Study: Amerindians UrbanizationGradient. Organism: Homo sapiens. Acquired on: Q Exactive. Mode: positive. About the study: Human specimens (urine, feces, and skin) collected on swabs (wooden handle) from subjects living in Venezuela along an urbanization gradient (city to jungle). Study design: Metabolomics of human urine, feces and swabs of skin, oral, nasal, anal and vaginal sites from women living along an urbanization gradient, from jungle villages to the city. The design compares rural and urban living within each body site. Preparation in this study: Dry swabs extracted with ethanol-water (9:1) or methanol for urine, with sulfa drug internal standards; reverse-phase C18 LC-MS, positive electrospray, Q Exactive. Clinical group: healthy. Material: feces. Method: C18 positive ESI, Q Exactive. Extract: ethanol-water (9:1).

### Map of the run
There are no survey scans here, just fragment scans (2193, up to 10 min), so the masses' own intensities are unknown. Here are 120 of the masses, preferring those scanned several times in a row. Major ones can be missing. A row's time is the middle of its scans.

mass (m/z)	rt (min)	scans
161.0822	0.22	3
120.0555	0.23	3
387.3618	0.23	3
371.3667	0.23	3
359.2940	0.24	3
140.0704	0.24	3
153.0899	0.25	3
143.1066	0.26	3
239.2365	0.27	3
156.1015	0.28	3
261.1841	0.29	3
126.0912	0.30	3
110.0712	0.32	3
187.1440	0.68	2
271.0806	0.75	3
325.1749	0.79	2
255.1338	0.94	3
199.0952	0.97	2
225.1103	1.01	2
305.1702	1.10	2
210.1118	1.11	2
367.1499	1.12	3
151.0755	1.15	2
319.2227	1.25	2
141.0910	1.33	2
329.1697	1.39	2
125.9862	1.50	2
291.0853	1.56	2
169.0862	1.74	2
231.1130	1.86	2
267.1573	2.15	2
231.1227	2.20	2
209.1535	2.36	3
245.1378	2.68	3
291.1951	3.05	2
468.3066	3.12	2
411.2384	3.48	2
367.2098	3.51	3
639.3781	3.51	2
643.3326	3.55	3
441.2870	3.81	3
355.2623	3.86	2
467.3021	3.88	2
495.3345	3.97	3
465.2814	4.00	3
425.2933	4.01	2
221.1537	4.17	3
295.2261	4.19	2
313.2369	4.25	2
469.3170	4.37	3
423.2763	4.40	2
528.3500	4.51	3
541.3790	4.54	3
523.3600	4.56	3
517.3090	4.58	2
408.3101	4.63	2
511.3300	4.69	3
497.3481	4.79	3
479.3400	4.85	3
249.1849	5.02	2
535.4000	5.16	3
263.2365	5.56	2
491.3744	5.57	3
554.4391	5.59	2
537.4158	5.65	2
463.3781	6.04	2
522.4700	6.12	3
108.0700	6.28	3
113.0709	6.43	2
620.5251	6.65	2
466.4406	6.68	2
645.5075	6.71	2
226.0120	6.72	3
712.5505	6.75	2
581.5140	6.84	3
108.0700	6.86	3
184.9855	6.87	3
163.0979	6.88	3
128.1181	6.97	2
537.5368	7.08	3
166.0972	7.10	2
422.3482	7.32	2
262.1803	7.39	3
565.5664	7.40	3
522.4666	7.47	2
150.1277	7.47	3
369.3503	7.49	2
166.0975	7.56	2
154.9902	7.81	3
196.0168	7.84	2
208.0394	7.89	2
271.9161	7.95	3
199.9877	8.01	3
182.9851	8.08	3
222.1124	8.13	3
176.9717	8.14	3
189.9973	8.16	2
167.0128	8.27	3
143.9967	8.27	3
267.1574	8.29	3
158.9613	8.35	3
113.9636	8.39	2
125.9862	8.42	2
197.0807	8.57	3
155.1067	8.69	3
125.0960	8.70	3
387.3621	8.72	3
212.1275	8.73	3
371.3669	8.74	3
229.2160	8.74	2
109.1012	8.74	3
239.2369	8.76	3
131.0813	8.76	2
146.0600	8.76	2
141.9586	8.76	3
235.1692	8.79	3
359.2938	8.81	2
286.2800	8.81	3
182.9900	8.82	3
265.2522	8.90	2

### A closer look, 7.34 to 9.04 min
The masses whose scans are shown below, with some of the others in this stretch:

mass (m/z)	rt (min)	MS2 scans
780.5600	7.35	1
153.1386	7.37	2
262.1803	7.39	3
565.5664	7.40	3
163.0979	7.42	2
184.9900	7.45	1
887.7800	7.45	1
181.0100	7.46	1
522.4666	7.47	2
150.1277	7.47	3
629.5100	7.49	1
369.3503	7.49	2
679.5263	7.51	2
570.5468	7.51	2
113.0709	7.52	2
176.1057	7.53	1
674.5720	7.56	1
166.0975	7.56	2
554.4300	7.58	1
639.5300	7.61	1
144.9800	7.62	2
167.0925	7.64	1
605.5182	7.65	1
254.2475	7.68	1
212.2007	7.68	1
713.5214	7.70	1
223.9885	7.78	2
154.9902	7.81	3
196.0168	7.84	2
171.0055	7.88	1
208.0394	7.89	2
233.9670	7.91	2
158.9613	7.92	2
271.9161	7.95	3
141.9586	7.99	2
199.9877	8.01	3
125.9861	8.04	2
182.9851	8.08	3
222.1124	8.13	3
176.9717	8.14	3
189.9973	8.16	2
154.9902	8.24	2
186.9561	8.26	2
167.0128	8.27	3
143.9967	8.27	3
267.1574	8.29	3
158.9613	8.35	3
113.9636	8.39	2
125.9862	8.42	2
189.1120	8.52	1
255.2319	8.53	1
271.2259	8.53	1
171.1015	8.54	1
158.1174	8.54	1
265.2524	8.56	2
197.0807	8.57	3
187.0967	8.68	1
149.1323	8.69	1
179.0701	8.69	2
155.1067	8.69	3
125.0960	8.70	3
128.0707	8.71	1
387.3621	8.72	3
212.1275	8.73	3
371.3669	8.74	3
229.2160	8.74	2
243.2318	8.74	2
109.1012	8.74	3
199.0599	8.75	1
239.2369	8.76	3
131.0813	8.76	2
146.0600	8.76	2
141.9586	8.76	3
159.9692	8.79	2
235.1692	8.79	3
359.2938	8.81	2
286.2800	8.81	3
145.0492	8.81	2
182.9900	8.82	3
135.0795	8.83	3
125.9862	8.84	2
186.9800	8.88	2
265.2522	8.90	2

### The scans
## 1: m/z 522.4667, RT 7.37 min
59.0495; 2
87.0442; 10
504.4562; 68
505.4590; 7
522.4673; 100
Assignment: Mass differences fit H2O to 504.4562. By mass alone: 87.0442 C4H7O2+. No formula scored well. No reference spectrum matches.

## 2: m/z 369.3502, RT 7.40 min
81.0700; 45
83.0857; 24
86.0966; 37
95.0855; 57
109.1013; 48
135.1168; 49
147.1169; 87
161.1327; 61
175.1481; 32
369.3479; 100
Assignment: By mass alone: 161.1327 C12H17+, 147.1169 C11H15+, 109.1013 C8H13+, 95.0855 C7H11+, 86.0966 C5H12N+, 83.0857 C6H11+, 81.0700 C6H9+. No formula scored well. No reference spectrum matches.

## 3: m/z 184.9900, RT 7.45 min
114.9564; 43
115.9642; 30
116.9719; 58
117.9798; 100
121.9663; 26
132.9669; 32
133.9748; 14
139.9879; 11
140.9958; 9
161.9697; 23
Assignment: Reads as inorganic or metal-containing ion. Confidence 0.80.

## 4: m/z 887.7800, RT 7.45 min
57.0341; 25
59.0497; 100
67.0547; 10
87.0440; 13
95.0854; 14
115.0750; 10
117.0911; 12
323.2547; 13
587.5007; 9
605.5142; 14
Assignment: Ion formula probably C55H103N2O6+. This ion alone may not settle the call. Confidence 0.66.
Fragment ions:
  57.0341 C3H5O+
  59.0497 C3H7O+
  67.0547 C5H7+
  87.0440 C4H7O2+
  95.0854 C7H11+
  115.0750 C6H11O2+
  117.0911 C6H13O2+
  323.2547 C15H35N2O5+
  605.5142 C38H69O5+

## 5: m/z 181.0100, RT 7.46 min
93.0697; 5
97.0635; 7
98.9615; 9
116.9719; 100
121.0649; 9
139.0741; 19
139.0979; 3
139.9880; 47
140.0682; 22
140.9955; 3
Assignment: Reads as inorganic or metal-containing ion. This scan alone may not settle the call. Confidence 0.78.

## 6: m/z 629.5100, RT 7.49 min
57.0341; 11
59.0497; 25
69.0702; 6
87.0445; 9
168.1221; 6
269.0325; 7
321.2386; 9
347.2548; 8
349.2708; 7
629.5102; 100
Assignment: Tentative formulas, best first: C35H69N2O7+ 0.56. If C35H69N2O7+: fragment formulas: 349.2708 C17H37N2O5+, 347.2548 C17H35N2O5+, 321.2386 C15H33N2O5+, 87.0445 C4H7O2+, 69.0702 C5H9+, 59.0497 C3H7O+, 57.0341 C3H5O+. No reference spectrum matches.

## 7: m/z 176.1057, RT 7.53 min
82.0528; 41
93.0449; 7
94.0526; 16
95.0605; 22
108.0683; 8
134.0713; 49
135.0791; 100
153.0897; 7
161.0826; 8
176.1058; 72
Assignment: Ion formula probably C9H15NNaO+. This ion alone may not settle the call. Confidence 0.50.
Fragment ions:
  135.0791 C7H12NaO+ loss of C2H3N
  176.1058 C9H15NNaO+ (precursor)

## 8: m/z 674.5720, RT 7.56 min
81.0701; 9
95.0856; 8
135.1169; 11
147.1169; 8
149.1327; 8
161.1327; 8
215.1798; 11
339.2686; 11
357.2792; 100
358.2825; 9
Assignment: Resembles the [M+NH4]+ spectrum of *OC1CCC2(C)C(CCC3C2CC(=O)C2(C)C(C(C)CCC(=O)O)CCC32)C1 with * = one 18:1 acyl chain (m/z 672.5562); the precursor differs by +H2. (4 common, 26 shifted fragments) Formula C42H72O5, [M+NH4]+. The formula is firmer than the structure.
Fragment ions:
  81.0701 C6H9+
  95.0856 C7H11+
  147.1169 C11H15+
  149.1327 C11H17+
  161.1327 C12H17+
  215.1798 C16H23+
  339.2686 C24H35O+
  357.2792 C24H37O2+

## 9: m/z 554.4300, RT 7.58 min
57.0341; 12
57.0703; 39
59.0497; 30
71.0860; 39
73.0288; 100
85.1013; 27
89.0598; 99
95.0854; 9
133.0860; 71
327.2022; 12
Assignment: Likely formula C28H56O9 ([M+NH4]+, ion C28H60NO9+). Confidence 0.95.
Structure candidates for C28H56O9 [M+NH4]+, most likely first:
  CCCCCCCCCCCCCC(=O)OCCOCCOCCOCCOCCOCCOCCO (0.13)
  none of these (0.87)
Fragment ions:
  57.0341 C3H5O+
  57.0703 C4H9+
  59.0497 C3H7O+
  71.0860 C5H11+
  73.0288 C3H5O2+
  85.1013 C6H13+
  89.0598 C4H9O2+
  95.0854 C7H11+
  327.2022 C14H31O8+

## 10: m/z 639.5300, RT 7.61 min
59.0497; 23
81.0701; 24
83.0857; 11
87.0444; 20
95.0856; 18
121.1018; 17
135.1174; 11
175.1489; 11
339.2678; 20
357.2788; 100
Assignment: By mass alone: 95.0856 C7H11+, 87.0444 C4H7O2+, 83.0857 C6H11+, 81.0701 C6H9+, 59.0497 C3H7O+. Tentative formulas, best first: C42H71O4+ 0.15. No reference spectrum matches.

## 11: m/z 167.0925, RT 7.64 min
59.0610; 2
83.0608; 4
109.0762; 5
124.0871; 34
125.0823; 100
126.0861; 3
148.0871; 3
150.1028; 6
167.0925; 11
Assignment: Likely formula C7H10N4O ([M+H]+, ion C7H11N4O+). Confidence 0.95.
Structure candidates for C7H10N4O [M+H]+, most likely first:
  CC(=O)Nc1nc(C)nc(C)n1 (in silico) (0.06)
  CC(=O)Nc1nnc(C)c(C)n1 (in silico) (0.05)
  N-[6-(methylamino)pyrimidin-4-yl]acetamide, CNc1cc(NC(C)=O)ncn1 (0.04)
  none of these (0.85)
Fragment ions:
  83.0608 C4H7N2+ loss of C3H4N2O
  109.0762 C6H9N2+ loss of CH2N2O
  124.0871 C6H10N3+ loss of HNCO
  125.0823 C5H9N4+ loss of C2H2O
  167.0925 C7H11N4O+ (precursor)

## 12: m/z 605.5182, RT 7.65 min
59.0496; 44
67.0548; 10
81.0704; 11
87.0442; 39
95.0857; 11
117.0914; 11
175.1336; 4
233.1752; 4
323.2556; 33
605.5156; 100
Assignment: Ion formula probably C38H69O5+. This ion alone may not settle the call. Confidence 0.52.
Fragment ions:
  59.0496 C3H7O+
  67.0548 C5H7+
  81.0704 C6H9+
  87.0442 C4H7O2+
  95.0857 C7H11+
  117.0914 C6H13O2+
  175.1336 C9H19O3+
  233.1752 C12H25O4+
  605.5156 C38H69O5+ (precursor)

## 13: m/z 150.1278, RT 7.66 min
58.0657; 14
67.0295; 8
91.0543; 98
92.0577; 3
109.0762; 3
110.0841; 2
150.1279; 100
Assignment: Ion formula C10H16N+; adduct and structure open. Confidence 1.00.
Fragment ions:
  58.0657 C3H8N+ loss of C7H8
  91.0543 C7H7+ loss of C3H9N
  150.1279 C10H16N+ (precursor)

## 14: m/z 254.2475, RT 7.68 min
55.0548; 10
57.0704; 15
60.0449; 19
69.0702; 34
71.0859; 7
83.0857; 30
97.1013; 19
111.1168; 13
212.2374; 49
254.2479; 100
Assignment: Likely formula C16H31NO ([M+H]+, ion C16H32NO+). Confidence 0.81.
Fragment ions:
  55.0548 C4H7+
  57.0704 C4H9+
  60.0449 C2H6NO+
  69.0702 C5H9+
  71.0859 C5H11+
  83.0857 C6H11+
  97.1013 C7H13+
  111.1168 C8H15+
  212.2374 C14H30N+ loss of C2H2O
  254.2479 C16H32NO+ (precursor)

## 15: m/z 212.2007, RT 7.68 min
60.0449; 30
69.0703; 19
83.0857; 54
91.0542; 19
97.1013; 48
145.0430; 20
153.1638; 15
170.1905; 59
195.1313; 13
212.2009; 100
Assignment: Ion formula C13H26NO+; adduct and structure open. Confidence 1.00.
Fragment ions:
  60.0449 C2H6NO+
  69.0703 C5H9+
  83.0857 C6H11+
  91.0542 C7H7+
  97.1013 C7H13+
  153.1638 C11H21+ loss of C2H5NO
  170.1905 C11H24N+ loss of C2H2O
  212.2009 C13H26NO+ (precursor)

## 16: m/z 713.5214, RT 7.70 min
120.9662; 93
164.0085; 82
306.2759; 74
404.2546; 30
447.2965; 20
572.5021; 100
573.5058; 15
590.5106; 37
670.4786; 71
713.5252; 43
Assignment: Ion formula C37H75N2NaO7P+; adduct and structure open. Confidence 1.00.
Fragment ions:
  164.0085 C2H8NNaO4P+
  306.2759 C18H37NNaO+
  572.5021 C35H67NNaO3+
  590.5106 C35H69NNaO4+
  670.4786 C35H70NNaO7P+ loss of C2H5N
  713.5252 C37H75N2NaO7P+ (precursor)

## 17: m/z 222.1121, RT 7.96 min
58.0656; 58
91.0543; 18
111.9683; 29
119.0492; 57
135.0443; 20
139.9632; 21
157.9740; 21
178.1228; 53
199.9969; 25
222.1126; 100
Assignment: Ion formula C12H16NO3+; adduct and structure open. Confidence 1.00.
Structure candidates for C12H16NO3 [M]+, most likely first:
  C[N+](C)(C)CC(=O)c1ccc(C(=O)O)cc1 (in silico) (0.10)
  C[N+](C)(C)C(C(=O)O)C(=O)c1ccccc1 (in silico) (0.10)
  none of these (0.80)
Fragment ions:
  58.0656 C3H8N+
  91.0543 C7H7+
  119.0492 C8H7O+
  135.0443 C8H7O2+ loss of C4H9NO
  178.1228 C11H16NO+ loss of CO2
  222.1126 C12H16NO3+ (precursor)

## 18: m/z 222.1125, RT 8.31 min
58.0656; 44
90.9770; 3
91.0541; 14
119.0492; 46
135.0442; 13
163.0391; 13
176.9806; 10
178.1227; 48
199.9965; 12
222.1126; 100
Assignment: Ion formula C12H16NO3+; adduct and structure open. Confidence 1.00.
Structure candidates for C12H16NO3 [M]+, most likely first:
  C[N+](C)(C)CC(=O)c1ccc(C(=O)O)cc1 (in silico) (0.10)
  C[N+](C)(C)C(C(=O)O)C(=O)c1ccccc1 (in silico) (0.10)
  none of these (0.80)
Fragment ions:
  58.0656 C3H8N+
  91.0541 C7H7+
  119.0492 C8H7O+
  135.0442 C8H7O2+ loss of C4H9NO
  163.0391 C9H7O3+ loss of C3H9N
  178.1227 C11H16NO+ loss of CO2
  222.1126 C12H16NO3+ (precursor)

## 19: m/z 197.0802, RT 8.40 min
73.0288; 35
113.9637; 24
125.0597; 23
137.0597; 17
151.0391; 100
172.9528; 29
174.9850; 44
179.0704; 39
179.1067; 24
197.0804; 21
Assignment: Likely formula C10H12O4 ([M+H]+, ion C10H13O4+). Confidence 0.96.
Structure candidates for C10H12O4 [M+H]+, most likely first:
  beta-Hydroxypropiovanillone, COc1cc(C(=O)CCO)ccc1O (0.15)
  none of these (0.85)
Fragment ions:
  73.0288 C3H5O2+
  125.0597 C7H9O2+ loss of C3H4O2
  137.0597 C8H9O2+ loss of C2H4O2
  151.0391 C8H7O3+ loss of C2H6O
  179.0704 C10H11O3+ loss of H2O
  197.0804 C10H13O4+ (precursor)

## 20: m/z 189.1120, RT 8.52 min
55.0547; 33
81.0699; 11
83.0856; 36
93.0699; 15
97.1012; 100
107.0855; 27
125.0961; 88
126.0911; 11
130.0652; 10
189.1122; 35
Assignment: Likely formula C9H16O4 ([M+H]+, ion C9H17O4+). Confidence 0.96. Likely class: Fatty Acyls.
Structure candidates for C9H16O4 [M+H]+, most likely first:
  Azelaic acid, O=C(O)CCCCCCCC(=O)O (0.25)
  3-ethylheptanedioic acid, CCC(CCCC(=O)O)CC(=O)O (0.03)
  3,4-dimethylheptanedioic acid, CC(CCC(=O)O)C(C)CC(=O)O (0.03)
  none of these (0.69)
Fragment ions:
  55.0547 C4H7+
  81.0699 C6H9+
  83.0856 C6H11+
  93.0699 C7H9+
  97.1012 C7H13+ loss of C2H4O4
  107.0855 C8H11+
  125.0961 C8H13O+ loss of CH2O2 + H2O
  189.1122 C9H17O4+ (precursor)

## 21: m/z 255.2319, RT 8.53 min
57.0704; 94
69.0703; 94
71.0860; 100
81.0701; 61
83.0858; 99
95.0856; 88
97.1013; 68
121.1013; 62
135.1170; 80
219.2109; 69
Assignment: Ion formula C16H31O2+; adduct and structure open. Confidence 1.00. Likely class: Fatty Acyls.
Fragment ions:
  57.0704 C4H9+
  69.0703 C5H9+
  71.0860 C5H11+
  81.0701 C6H9+
  83.0858 C6H11+
  95.0856 C7H11+
  97.1013 C7H13+
  219.2109 C16H27+ loss of 2 H2O

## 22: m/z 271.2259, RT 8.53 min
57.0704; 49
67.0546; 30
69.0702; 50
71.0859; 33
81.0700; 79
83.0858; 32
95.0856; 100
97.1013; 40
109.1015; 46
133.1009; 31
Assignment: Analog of 8-hydroxy-8-(3-octyloxiran-2-yl)octanoic acid (CCCCCCCCC1OC1C(O)CCCCCCC(=O)O); mass difference -44.0262, -C2H4O. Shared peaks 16, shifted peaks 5. So [M+H]+ of C16H30O3. The scaffold is a hypothesis.
Fragment ions:
  57.0704 C4H9+
  67.0546 C5H7+
  69.0702 C5H9+
  71.0859 C5H11+
  81.0700 C6H9+
  83.0858 C6H11+
  95.0856 C7H11+
  97.1013 C7H13+
  109.1015 C8H13+

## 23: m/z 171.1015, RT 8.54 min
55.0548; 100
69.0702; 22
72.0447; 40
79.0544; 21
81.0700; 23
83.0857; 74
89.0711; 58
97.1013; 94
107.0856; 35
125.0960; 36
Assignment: Elutes with scan 20, and together they fit one molecule, C9H16O4, as [M+H]+ there and [M+H-H2O]+ here. The ion is then C9H15O3+.
Structure candidates, most likely first:
  Azelaic acid, O=C(O)CCCCCCCC(=O)O as [M+H-H2O]+ (0.23)
  3-pentan-3-yloxolane-2,5-dione, CCC(CC)C1CC(=O)OC1=O as [M+H]+ (0.04)
  none of these (0.73)
Fragment ions:
  55.0548 C4H7+
  69.0702 C5H9+
  79.0544 C6H7+ loss of C3H8O3
  81.0700 C6H9+ loss of C3H6O3
  83.0857 C6H11+ loss of C3H4O3
  97.1013 C7H13+ loss of C2H2O3
  107.0856 C8H11+ loss of CH2O2 + H2O
  125.0960 C8H13O+ loss of CH2O2

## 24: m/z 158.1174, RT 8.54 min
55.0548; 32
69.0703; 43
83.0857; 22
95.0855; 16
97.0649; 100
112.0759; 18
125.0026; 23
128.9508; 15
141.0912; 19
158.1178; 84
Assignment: Ion formula C8H16NO2+; adduct and structure open. Confidence 0.92.
Fragment ions:
  55.0548 C4H7+
  69.0703 C5H9+ loss of C3H7NO2
  83.0857 C6H11+ loss of C2H5NO2
  95.0855 C7H11+ loss of CH5NO2
  97.0649 C6H9O+ loss of C2H7NO
  112.0759 C6H10NO+ loss of C2H6O
  141.0912 C8H13O2+ loss of NH3
  158.1178 C8H16NO2+ (precursor)

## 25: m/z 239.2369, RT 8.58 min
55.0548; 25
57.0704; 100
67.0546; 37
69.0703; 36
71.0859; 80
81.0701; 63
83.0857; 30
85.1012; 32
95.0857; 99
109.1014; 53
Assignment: Ion formula C16H31O+; adduct and structure open. Confidence 1.00.
Fragment ions:
  55.0548 C4H7+
  57.0704 C4H9+
  67.0546 C5H7+
  69.0703 C5H9+
  71.0859 C5H11+
  81.0701 C6H9+
  83.0857 C6H11+
  85.1012 C6H13+
  95.0857 C7H11+
  109.1014 C8H13+

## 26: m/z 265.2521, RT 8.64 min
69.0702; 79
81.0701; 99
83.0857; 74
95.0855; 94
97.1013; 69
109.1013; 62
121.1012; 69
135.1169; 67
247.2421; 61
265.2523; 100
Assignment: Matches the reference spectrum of FA 18:1: C18H34O2, ion [M+H-H2O]+.
Fragment ions:
  69.0702 C5H9+
  81.0701 C6H9+
  83.0857 C6H11+
  95.0855 C7H11+
  97.1013 C7H13+
  109.1013 C8H13+
  247.2421 C18H31+ loss of H2O
  265.2523 C18H33O+ (precursor)

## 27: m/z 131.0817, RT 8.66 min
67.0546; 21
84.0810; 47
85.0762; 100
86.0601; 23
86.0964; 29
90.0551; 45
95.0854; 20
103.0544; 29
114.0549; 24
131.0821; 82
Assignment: Ion formula C5H11N2O2+; adduct and structure open. Confidence 1.00. Likely class: Carboxylic acids and derivatives.
Fragment ions:
  85.0762 C4H9N2+ loss of CH2O2
  86.0601 C4H8NO+ loss of CH3NO
  90.0551 C3H8NO2+ loss of C2H3N
  114.0549 C5H8NO2+ loss of NH3
  131.0821 C5H11N2O2+ (precursor)

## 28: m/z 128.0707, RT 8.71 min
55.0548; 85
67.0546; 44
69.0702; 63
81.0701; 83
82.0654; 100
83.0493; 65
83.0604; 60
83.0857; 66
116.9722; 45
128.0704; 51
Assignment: Ion formula C6H10NO2+; adduct and structure open. Confidence 1.00.
Fragment ions:
  55.0548 C4H7+ loss of C2H3NO2
  67.0546 C5H7+ loss of CH3NO2
  69.0702 C5H9+ loss of CHNO2
  82.0654 C5H8N+ loss of CH2O2
  83.0493 C5H7O+ loss of CH3NO
  128.0704 C6H10NO2+ (precursor)

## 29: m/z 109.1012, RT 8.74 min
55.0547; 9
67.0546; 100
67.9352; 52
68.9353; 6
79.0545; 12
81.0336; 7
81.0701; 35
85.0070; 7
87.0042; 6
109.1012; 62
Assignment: Ion formula C8H13+; adduct and structure open. Confidence 0.98.
Structure candidates for C8H12 [M+H]+, most likely first:
  4-Vinylcyclohexene, C=CC1CC=CCC1 (0.06)
  1,3-Octadiene, C1=CCCCCC=C1 (0.04)
  none of these (0.90)
Fragment ions:
  55.0547 C4H7+ loss of C4H6
  67.0546 C5H7+ loss of C3H6
  79.0545 C6H7+ loss of C2H6
  81.0701 C6H9+ loss of C2H4
  109.1012 C8H13+ (precursor)

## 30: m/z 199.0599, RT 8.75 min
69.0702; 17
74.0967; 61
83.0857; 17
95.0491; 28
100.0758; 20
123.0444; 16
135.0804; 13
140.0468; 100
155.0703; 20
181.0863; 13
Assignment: Likely formula C9H10O5 ([M+H]+, ion C9H11O5+). Confidence 0.99.
Structure candidates for C9H10O5 [M+H]+, most likely first:
  Syringic acid, COc1cc(C(=O)O)cc(OC)c1O (0.23)
  3-Hydroxy-4,5-dimethoxybenzoic acid, COc1cc(C(=O)O)cc(O)c1OC (0.16)
  none of these (0.61)
Fragment ions:
  69.0702 C5H9+
  83.0857 C6H11+
  95.0491 C6H7O+
  123.0444 C7H7O2+ loss of C2H4O3
  140.0468 C7H8O3+•
  155.0703 C8H11O3+ loss of CO2

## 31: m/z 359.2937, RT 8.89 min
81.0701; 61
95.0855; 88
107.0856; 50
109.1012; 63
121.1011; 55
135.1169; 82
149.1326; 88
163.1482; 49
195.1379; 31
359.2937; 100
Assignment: [M+H-H2O]+ of Lithocholic acid (C24H40O3); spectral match. C12(C)CCC3C(CCC4CC(O)CCC43C)C1CCC2C(C)CCC(=O)O.
Fragment ions:
  81.0701 C6H9+
  95.0855 C7H11+
  107.0856 C8H11+
  109.1012 C8H13+
  149.1326 C11H17+
  163.1482 C12H19+
  195.1379 C12H19O2+
  359.2937 C24H39O2+ (precursor)

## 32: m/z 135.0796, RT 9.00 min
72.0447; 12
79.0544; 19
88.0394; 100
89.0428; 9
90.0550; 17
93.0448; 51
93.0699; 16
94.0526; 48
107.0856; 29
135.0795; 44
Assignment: Ion formula probably C9H11O+. May be an in-source fragment. Much of the strong signal is not assigned to this ion.

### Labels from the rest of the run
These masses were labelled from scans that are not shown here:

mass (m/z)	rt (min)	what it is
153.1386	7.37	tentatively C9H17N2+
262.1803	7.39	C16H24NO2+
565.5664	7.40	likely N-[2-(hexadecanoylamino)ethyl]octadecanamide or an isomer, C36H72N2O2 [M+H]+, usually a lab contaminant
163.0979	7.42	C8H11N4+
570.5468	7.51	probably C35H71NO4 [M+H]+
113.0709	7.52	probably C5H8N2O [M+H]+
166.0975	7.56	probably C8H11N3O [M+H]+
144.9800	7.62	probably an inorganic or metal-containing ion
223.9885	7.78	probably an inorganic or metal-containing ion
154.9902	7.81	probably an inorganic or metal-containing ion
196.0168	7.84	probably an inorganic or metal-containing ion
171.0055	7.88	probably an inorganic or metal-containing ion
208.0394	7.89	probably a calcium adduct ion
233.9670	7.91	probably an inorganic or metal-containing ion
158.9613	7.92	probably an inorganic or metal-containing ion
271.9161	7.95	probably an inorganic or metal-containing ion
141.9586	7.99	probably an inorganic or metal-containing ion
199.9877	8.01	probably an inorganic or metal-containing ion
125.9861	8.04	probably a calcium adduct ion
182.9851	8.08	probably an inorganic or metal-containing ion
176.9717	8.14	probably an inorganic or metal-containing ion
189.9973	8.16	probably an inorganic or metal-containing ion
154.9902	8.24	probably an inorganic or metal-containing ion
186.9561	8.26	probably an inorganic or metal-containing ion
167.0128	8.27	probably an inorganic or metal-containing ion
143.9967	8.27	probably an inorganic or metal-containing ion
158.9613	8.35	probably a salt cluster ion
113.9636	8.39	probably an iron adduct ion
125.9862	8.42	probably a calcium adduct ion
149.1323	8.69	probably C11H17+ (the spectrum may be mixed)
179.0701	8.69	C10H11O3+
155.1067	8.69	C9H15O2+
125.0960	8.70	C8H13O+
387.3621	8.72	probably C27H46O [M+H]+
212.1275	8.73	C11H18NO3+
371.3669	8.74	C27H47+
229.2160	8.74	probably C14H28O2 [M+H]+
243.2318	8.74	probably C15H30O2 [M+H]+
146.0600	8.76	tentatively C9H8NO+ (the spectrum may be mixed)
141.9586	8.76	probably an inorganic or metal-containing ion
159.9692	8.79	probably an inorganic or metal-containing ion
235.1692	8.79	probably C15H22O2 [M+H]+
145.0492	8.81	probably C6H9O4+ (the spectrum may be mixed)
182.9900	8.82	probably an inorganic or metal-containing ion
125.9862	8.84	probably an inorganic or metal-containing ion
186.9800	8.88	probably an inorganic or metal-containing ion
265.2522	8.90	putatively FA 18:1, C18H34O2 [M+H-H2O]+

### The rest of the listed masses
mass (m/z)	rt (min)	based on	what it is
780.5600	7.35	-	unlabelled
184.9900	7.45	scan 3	probably an inorganic or metal-containing ion
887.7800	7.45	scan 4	tentatively C55H103N2O6+
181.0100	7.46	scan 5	probably an inorganic or metal-containing ion
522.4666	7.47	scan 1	unlabelled
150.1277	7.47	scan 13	C10H16N+
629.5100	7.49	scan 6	unlabelled
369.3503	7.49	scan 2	unlabelled
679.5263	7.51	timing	probably [M+Na]+ of the molecule that gives 674.5720 (C42H72O5)
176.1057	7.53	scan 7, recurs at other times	tentatively C9H15NNaO+ (perhaps background, or a peak's tail)
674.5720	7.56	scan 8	probably C42H72O5 [M+NH4]+
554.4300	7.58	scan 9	probably C28H56O9 [M+NH4]+
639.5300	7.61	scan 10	unlabelled
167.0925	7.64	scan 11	probably C7H10N4O [M+H]+
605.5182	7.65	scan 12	tentatively C38H69O5+
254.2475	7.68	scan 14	probably C16H31NO [M+H]+
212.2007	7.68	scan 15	C13H26NO+
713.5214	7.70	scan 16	C37H75N2NaO7P+
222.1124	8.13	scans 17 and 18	C12H16NO3+
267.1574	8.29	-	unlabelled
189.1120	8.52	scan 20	probably C9H16O4 [M+H]+
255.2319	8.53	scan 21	C16H31O2+
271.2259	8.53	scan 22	probably C16H30O3 [M+H]+
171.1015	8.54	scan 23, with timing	probably [M+H-H2O]+ of the molecule that gives 189.1120 (C9H16O4)
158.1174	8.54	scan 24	C8H16NO2+
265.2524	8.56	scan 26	putatively FA 18:1, C18H34O2 [M+H-H2O]+
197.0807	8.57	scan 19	probably C10H12O4 [M+H]+
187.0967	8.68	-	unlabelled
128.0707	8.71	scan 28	C6H10NO2+
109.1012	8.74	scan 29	C8H13+
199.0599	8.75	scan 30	probably C9H10O5 [M+H]+
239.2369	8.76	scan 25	C16H31O+
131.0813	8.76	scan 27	C5H11N2O2+
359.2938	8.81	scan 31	putatively Lithocholic acid, C24H40O3 [M+H-H2O]+
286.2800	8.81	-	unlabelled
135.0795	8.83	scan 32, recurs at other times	tentatively C9H11O+ (the spectrum may be mixed) (perhaps background, or a peak's tail)

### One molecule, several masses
- At 7.56 min, 2 masses probably come from one molecule, C42H72O5: 674.5720 [M+NH4]+ and 679.5263 [M+Na]+.
- At 8.52 min, 2 masses probably come from one molecule, C9H16O4: 189.1120 [M+H]+ and 171.1015 [M+H-H2O]+.